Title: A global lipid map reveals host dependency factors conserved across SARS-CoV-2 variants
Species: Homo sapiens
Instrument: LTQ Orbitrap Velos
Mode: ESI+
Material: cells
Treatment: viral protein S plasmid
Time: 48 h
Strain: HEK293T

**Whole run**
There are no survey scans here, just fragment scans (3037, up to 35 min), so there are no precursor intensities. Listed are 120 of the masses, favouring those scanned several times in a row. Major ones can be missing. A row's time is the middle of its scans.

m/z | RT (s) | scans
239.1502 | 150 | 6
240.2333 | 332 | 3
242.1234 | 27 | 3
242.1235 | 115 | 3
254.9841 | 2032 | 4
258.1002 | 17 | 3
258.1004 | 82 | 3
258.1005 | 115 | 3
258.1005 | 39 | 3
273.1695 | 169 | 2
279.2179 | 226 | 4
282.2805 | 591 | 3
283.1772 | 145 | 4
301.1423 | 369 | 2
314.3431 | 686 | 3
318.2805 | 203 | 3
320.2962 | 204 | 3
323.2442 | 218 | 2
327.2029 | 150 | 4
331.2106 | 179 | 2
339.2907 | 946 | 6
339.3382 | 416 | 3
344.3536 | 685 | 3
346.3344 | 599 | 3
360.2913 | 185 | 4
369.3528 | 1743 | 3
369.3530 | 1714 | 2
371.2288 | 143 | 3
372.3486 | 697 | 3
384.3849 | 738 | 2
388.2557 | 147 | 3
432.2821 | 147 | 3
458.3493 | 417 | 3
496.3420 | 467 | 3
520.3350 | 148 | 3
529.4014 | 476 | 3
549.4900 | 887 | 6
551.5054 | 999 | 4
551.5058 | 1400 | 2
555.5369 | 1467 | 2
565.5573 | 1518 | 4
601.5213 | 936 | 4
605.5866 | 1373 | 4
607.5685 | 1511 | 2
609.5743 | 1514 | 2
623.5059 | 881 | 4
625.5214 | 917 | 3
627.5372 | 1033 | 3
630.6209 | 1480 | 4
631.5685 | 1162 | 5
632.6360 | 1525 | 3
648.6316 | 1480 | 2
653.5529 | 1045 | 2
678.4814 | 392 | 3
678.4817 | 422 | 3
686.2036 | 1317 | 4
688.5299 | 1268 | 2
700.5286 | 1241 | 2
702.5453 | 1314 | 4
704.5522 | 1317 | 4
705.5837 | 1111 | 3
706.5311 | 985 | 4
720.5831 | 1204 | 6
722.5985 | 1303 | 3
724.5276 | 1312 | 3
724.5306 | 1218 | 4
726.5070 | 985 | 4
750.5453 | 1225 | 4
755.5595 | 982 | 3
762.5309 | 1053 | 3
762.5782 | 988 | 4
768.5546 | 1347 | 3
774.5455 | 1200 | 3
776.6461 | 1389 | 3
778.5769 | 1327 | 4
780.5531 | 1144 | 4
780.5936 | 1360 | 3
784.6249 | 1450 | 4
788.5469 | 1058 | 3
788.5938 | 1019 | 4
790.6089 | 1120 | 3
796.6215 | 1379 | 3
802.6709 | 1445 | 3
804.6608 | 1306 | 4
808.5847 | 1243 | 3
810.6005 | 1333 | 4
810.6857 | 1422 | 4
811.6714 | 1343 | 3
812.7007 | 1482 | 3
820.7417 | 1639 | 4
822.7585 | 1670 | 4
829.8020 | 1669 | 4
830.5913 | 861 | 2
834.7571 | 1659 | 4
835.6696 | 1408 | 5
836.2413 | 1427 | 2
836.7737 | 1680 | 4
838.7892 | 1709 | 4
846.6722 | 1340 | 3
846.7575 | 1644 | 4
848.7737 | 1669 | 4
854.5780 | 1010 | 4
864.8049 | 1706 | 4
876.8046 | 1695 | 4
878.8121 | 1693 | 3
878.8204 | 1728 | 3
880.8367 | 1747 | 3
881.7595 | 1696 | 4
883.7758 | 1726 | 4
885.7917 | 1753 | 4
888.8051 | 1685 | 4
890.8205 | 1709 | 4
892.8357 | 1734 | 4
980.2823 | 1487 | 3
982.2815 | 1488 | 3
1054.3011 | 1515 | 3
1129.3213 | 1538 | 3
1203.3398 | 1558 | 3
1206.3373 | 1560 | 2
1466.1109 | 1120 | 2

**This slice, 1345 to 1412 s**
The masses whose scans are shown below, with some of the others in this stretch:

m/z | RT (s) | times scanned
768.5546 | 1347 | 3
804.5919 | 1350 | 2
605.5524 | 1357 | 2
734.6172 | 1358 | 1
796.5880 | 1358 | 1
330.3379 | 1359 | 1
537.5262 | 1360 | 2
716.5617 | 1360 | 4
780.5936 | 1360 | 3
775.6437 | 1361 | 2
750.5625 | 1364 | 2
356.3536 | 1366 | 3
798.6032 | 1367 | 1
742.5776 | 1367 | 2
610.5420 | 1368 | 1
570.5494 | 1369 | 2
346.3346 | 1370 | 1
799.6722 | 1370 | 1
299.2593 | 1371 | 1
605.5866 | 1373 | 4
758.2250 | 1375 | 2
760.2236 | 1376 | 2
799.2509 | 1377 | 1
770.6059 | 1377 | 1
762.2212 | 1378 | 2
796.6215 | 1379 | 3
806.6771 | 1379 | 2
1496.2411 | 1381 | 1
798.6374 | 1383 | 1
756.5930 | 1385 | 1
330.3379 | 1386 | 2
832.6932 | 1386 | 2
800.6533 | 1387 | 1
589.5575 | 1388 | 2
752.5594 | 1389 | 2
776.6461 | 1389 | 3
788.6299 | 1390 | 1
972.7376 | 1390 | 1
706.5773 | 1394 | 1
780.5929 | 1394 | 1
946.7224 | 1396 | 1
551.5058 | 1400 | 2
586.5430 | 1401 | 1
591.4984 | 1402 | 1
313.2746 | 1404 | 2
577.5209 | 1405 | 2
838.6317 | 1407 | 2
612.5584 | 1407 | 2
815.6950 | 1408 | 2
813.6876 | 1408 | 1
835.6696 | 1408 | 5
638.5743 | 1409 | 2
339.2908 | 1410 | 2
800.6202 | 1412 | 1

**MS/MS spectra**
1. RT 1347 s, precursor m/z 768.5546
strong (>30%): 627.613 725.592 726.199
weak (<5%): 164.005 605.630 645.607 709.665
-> Ion formula C41H80NNaO8P+; adduct and structure open. This scan alone may not settle the call. Some main peaks are unassigned, so the spectrum may be mixed.

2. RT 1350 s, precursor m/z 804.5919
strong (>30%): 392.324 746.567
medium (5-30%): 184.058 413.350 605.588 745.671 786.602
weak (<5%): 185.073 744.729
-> Best ion formula, uncertain: C47H83NO7P+. This scan alone may not settle the call.

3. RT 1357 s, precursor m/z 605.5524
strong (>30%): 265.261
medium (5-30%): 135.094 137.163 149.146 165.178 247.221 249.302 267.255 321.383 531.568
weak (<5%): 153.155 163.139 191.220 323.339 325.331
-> Ion formula C39H73O4+; adduct and structure open. This scan alone may not settle the call. Some main peaks are unassigned, so the spectrum may be mixed.

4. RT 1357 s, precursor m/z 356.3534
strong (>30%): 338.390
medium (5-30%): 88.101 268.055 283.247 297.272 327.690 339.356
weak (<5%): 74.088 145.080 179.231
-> Best ion formula, uncertain: C22H46NO2+. Some main peaks are unassigned, so the spectrum may be mixed.

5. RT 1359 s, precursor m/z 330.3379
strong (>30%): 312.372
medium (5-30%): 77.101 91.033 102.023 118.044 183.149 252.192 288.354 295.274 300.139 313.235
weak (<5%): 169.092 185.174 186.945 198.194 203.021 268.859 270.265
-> Best ion formula, uncertain: C20H44NO2+. Some main peaks are unassigned, so the spectrum may be mixed.

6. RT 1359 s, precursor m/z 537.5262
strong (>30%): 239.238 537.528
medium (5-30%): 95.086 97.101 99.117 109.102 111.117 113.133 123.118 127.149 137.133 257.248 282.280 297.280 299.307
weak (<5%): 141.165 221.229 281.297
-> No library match. Ranked ion formulas (unconfirmed): C35H69O3+ 0.72. Top candidate: [M+H]+ of C35H68O3. Under C35H69O3+: fragment formulas: 297.280 C19H37O2+, 257.248 C16H33O2+, 239.238 C16H31O+, 141.165 C10H21+, 137.133 C10H17+, 127.149 C9H19+, 123.118 C9H15+, 113.133 C8H17+, 111.117 C8H15+, 109.102 C8H13+, 99.117 C7H15+, 97.101 C7H13+, 95.086 C7H11+.

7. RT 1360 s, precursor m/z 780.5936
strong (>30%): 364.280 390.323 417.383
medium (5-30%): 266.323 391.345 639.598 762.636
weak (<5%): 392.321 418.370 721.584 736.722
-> Best ion formula, uncertain: C45H83NO7P+. This scan alone may not settle the call.

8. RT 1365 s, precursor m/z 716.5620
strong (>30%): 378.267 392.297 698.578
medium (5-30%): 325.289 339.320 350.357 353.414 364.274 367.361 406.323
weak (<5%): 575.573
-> Best ion formula, uncertain: C40H79NO7P+.

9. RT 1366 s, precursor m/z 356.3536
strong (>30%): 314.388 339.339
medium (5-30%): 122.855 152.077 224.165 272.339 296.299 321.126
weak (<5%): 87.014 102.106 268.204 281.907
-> Ion formula C22H46NO2+; adduct and structure open. Some main peaks are unassigned, so the spectrum may be mixed.

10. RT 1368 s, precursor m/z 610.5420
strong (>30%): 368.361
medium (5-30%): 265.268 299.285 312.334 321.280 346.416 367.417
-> Best ion formula, uncertain: C37H72NO5+. This scan alone may not settle the call.

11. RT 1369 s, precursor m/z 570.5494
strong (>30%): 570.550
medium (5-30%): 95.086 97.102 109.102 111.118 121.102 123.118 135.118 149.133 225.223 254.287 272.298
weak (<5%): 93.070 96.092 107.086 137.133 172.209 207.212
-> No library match. No formula scored well. By mass alone: 149.133 C11H17+, 137.133 C10H17+, 135.118 C10H15+, 123.118 C9H15+, 121.102 C9H13+, 111.118 C8H15+, 109.102 C8H13+, 107.086 C8H11+, 97.102 C7H13+, 95.086 C7H11+, 93.070 C7H9+.

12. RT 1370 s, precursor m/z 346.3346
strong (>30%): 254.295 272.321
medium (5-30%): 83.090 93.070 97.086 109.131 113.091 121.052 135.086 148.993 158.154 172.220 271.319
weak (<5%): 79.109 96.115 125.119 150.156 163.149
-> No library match. No formula scored well. By mass alone: 121.052 C5H5N4+, 93.070 C7H9+.

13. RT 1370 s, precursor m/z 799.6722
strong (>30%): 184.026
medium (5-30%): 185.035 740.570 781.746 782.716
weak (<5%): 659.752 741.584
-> Tentatively the lipid SM 41:2;O2 (C46H91N2O6P, [M+H]+). This scan alone may not settle the call. (p = 0.64)

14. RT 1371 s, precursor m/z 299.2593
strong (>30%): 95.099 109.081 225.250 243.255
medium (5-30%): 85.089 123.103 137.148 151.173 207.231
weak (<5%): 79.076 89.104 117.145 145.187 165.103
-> Ion formula C18H35O3+; adduct and structure open. This scan alone may not settle the call. Some main peaks are unassigned, so the spectrum may be mixed.

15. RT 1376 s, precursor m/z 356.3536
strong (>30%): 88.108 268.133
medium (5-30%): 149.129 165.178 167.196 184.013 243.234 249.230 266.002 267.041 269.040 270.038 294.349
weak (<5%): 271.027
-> Ion formula C22H46NO2+; adduct and structure open. Some main peaks are unassigned, so the spectrum may be mixed.

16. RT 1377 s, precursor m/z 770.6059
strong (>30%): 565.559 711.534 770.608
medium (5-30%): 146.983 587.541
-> C42H86NNaO7P+; most likely C42H86NO7P as [M+Na]+. No structure assigned. (p = 0.87). Class: Glycerophospholipids.
Peak formulas, by exact mass:
- 146.983 = C2H5NaO4P+
- 565.559 = C37H73O3+
- 711.534 = C39H77NaO7P+
- 770.608 = C42H86NNaO7P+ (precursor)

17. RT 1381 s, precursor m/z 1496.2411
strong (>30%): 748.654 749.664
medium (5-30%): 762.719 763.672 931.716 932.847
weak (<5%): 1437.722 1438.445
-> Best ion formula, uncertain: C84H173N2O14P2+. Another ion of the same compound would help confirm this. Some main peaks are unassigned, so the spectrum may be mixed.

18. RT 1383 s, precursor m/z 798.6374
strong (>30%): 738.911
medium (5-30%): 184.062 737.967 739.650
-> Best ion formula, uncertain: C46H89NO7P+. This scan alone may not settle the call. Some main peaks are unassigned, so the spectrum may be mixed.

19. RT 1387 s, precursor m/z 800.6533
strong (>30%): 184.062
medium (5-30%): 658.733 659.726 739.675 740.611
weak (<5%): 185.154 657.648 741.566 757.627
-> Tentatively the lipid PC O-38:2 (C46H90NO7P, [M+H]+). This scan alone may not settle the call. (p = 0.55).
Peak formulas, by exact mass:
- 184.062 = C8H10NO4+
- 185.154 = C11H21O2+

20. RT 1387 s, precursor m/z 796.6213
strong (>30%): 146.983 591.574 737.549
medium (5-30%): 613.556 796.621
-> Best ion formula, uncertain: C44H88NNaO7P+. (p = 0.80).
Peak formulas, by exact mass:
- 146.983 = C2H5NaO4P+
- 591.574 = C39H75O3+
- 737.549 = C41H79NaO7P+
- 796.621 = C44H88NNaO7P+ (precursor)

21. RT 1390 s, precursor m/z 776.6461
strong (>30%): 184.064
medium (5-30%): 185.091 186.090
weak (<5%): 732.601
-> Best ion formula, uncertain: C44H89NO7P+. What was isolated is the M+2 isotope of that ion.

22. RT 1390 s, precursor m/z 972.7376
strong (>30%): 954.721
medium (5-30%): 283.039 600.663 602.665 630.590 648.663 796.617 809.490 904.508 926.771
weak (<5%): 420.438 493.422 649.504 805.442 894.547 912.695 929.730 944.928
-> Best ion formula, uncertain: C54H102NO13+.

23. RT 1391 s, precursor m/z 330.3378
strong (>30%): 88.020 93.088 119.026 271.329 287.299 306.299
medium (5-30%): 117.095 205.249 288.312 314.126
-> C20H44NO2+; most likely C20H40O2 as [M+NH4]+. No structure assigned. Some main peaks are unassigned, so the spectrum may be mixed.

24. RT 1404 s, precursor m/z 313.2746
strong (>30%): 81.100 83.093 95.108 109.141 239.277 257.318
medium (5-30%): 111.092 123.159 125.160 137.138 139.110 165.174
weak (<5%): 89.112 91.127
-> Best ion formula, uncertain: C19H37O3+. This scan alone may not settle the call. Some main peaks are unassigned, so the spectrum may be mixed.

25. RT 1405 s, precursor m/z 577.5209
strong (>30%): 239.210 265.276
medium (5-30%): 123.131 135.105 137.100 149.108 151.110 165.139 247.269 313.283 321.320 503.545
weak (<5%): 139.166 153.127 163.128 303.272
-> Ion formula C37H69O4+; adduct and structure open. This scan alone may not settle the call. Some main peaks are unassigned, so the spectrum may be mixed.

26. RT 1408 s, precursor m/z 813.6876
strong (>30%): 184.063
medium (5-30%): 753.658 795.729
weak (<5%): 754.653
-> Best ion formula, uncertain: C47H94N2O6P+. This scan alone may not settle the call.

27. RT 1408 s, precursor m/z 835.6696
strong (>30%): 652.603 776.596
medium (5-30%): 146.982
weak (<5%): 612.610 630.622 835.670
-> [M+Na]+ of SM 42:2;O2, C47H93N2O6P. (p = 0.95).
Peak formulas, by exact mass:
- 146.982 = C2H5NaO4P+
- 776.596 = C44H84NNaO6P+
- 835.670 = C47H93N2NaO6P+ (precursor)

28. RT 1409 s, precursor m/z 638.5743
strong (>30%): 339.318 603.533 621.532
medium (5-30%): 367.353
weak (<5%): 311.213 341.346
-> Best ion formula, uncertain: C39H76NO5+.

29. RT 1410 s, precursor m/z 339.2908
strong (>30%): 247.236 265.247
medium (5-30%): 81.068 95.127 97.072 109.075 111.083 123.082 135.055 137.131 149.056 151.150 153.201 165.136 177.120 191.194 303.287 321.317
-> Best ion formula, uncertain: C21H39O3+. This scan alone may not settle the call. Some main peaks are unassigned, so the spectrum may be mixed.

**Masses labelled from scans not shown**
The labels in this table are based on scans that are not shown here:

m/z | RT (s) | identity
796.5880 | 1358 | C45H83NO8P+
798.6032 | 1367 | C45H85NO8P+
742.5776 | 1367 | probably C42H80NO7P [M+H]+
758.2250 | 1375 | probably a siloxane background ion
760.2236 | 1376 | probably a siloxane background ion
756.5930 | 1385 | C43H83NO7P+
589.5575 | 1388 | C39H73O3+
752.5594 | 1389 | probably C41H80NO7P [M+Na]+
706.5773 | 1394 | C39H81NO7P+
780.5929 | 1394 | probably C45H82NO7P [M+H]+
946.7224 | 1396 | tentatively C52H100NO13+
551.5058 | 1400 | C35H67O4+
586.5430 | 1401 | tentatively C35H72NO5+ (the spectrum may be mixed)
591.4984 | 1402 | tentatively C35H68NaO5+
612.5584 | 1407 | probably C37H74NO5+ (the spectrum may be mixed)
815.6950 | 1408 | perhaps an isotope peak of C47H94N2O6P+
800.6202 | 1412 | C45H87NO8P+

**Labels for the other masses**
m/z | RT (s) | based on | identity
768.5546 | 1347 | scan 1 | probably C41H80NNaO8P+ (the spectrum may be mixed)
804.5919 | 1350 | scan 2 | tentatively C47H83NO7P+
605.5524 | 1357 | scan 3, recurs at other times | probably C39H73O4+ (the spectrum may be mixed) (perhaps background, or a peak's tail)
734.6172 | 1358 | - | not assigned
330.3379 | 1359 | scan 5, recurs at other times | tentatively C20H44NO2+ (the spectrum may be mixed) (perhaps background, or a peak's tail)
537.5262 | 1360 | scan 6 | not assigned
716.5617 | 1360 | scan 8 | tentatively C40H79NO7P+
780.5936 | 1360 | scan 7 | tentatively C45H83NO7P+
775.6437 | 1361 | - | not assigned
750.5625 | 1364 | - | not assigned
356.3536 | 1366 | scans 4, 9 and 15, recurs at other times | tentatively C22H46NO2+ (the spectrum may be mixed) (perhaps background, or a peak's tail)
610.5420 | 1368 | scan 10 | tentatively C37H72NO5+
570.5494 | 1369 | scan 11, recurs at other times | not assigned (perhaps background, or a peak's tail)
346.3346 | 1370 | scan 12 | not assigned
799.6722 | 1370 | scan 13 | tentatively SM 41:2;O2, C46H91N2O6P [M+H]+
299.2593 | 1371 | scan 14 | probably C18H35O3+ (the spectrum may be mixed)
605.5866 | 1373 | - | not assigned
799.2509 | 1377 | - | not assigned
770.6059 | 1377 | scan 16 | probably C42H86NO7P [M+Na]+
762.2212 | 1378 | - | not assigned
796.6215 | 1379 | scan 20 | tentatively C44H88NNaO7P+
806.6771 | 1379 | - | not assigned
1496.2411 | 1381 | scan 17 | tentatively C84H173N2O14P2+ (the spectrum may be mixed)
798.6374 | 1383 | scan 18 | tentatively C46H89NO7P+ (the spectrum may be mixed)
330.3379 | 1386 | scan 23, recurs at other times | probably C20H40O2 [M+NH4]+ (the spectrum may be mixed) (perhaps background, or a peak's tail)
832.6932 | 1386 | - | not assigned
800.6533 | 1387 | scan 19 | tentatively PC O-38:2, C46H90NO7P [M+H]+
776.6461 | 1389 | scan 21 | perhaps an isotope peak of C44H89NO7P+
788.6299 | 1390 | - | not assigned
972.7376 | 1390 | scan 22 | tentatively C54H102NO13+
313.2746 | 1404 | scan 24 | tentatively C19H37O3+ (the spectrum may be mixed)
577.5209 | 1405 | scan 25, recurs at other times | probably C37H69O4+ (the spectrum may be mixed) (perhaps background, or a peak's tail)
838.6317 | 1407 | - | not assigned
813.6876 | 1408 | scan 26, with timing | probably [M+H]+ of the molecule that gives 835.6696 (SM 42:2;O2)
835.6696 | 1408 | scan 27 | SM 42:2;O2, C47H93N2O6P [M+Na]+
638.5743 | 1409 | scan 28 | tentatively C39H76NO5+
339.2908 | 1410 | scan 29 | tentatively C21H39O3+ (the spectrum may be mixed)

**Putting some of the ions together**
- At 1408 s, 2 masses probably come from one molecule, SM 42:2;O2 (C47H93N2O6P): 835.6696 [M+Na]+ and 813.6876 [M+H]+.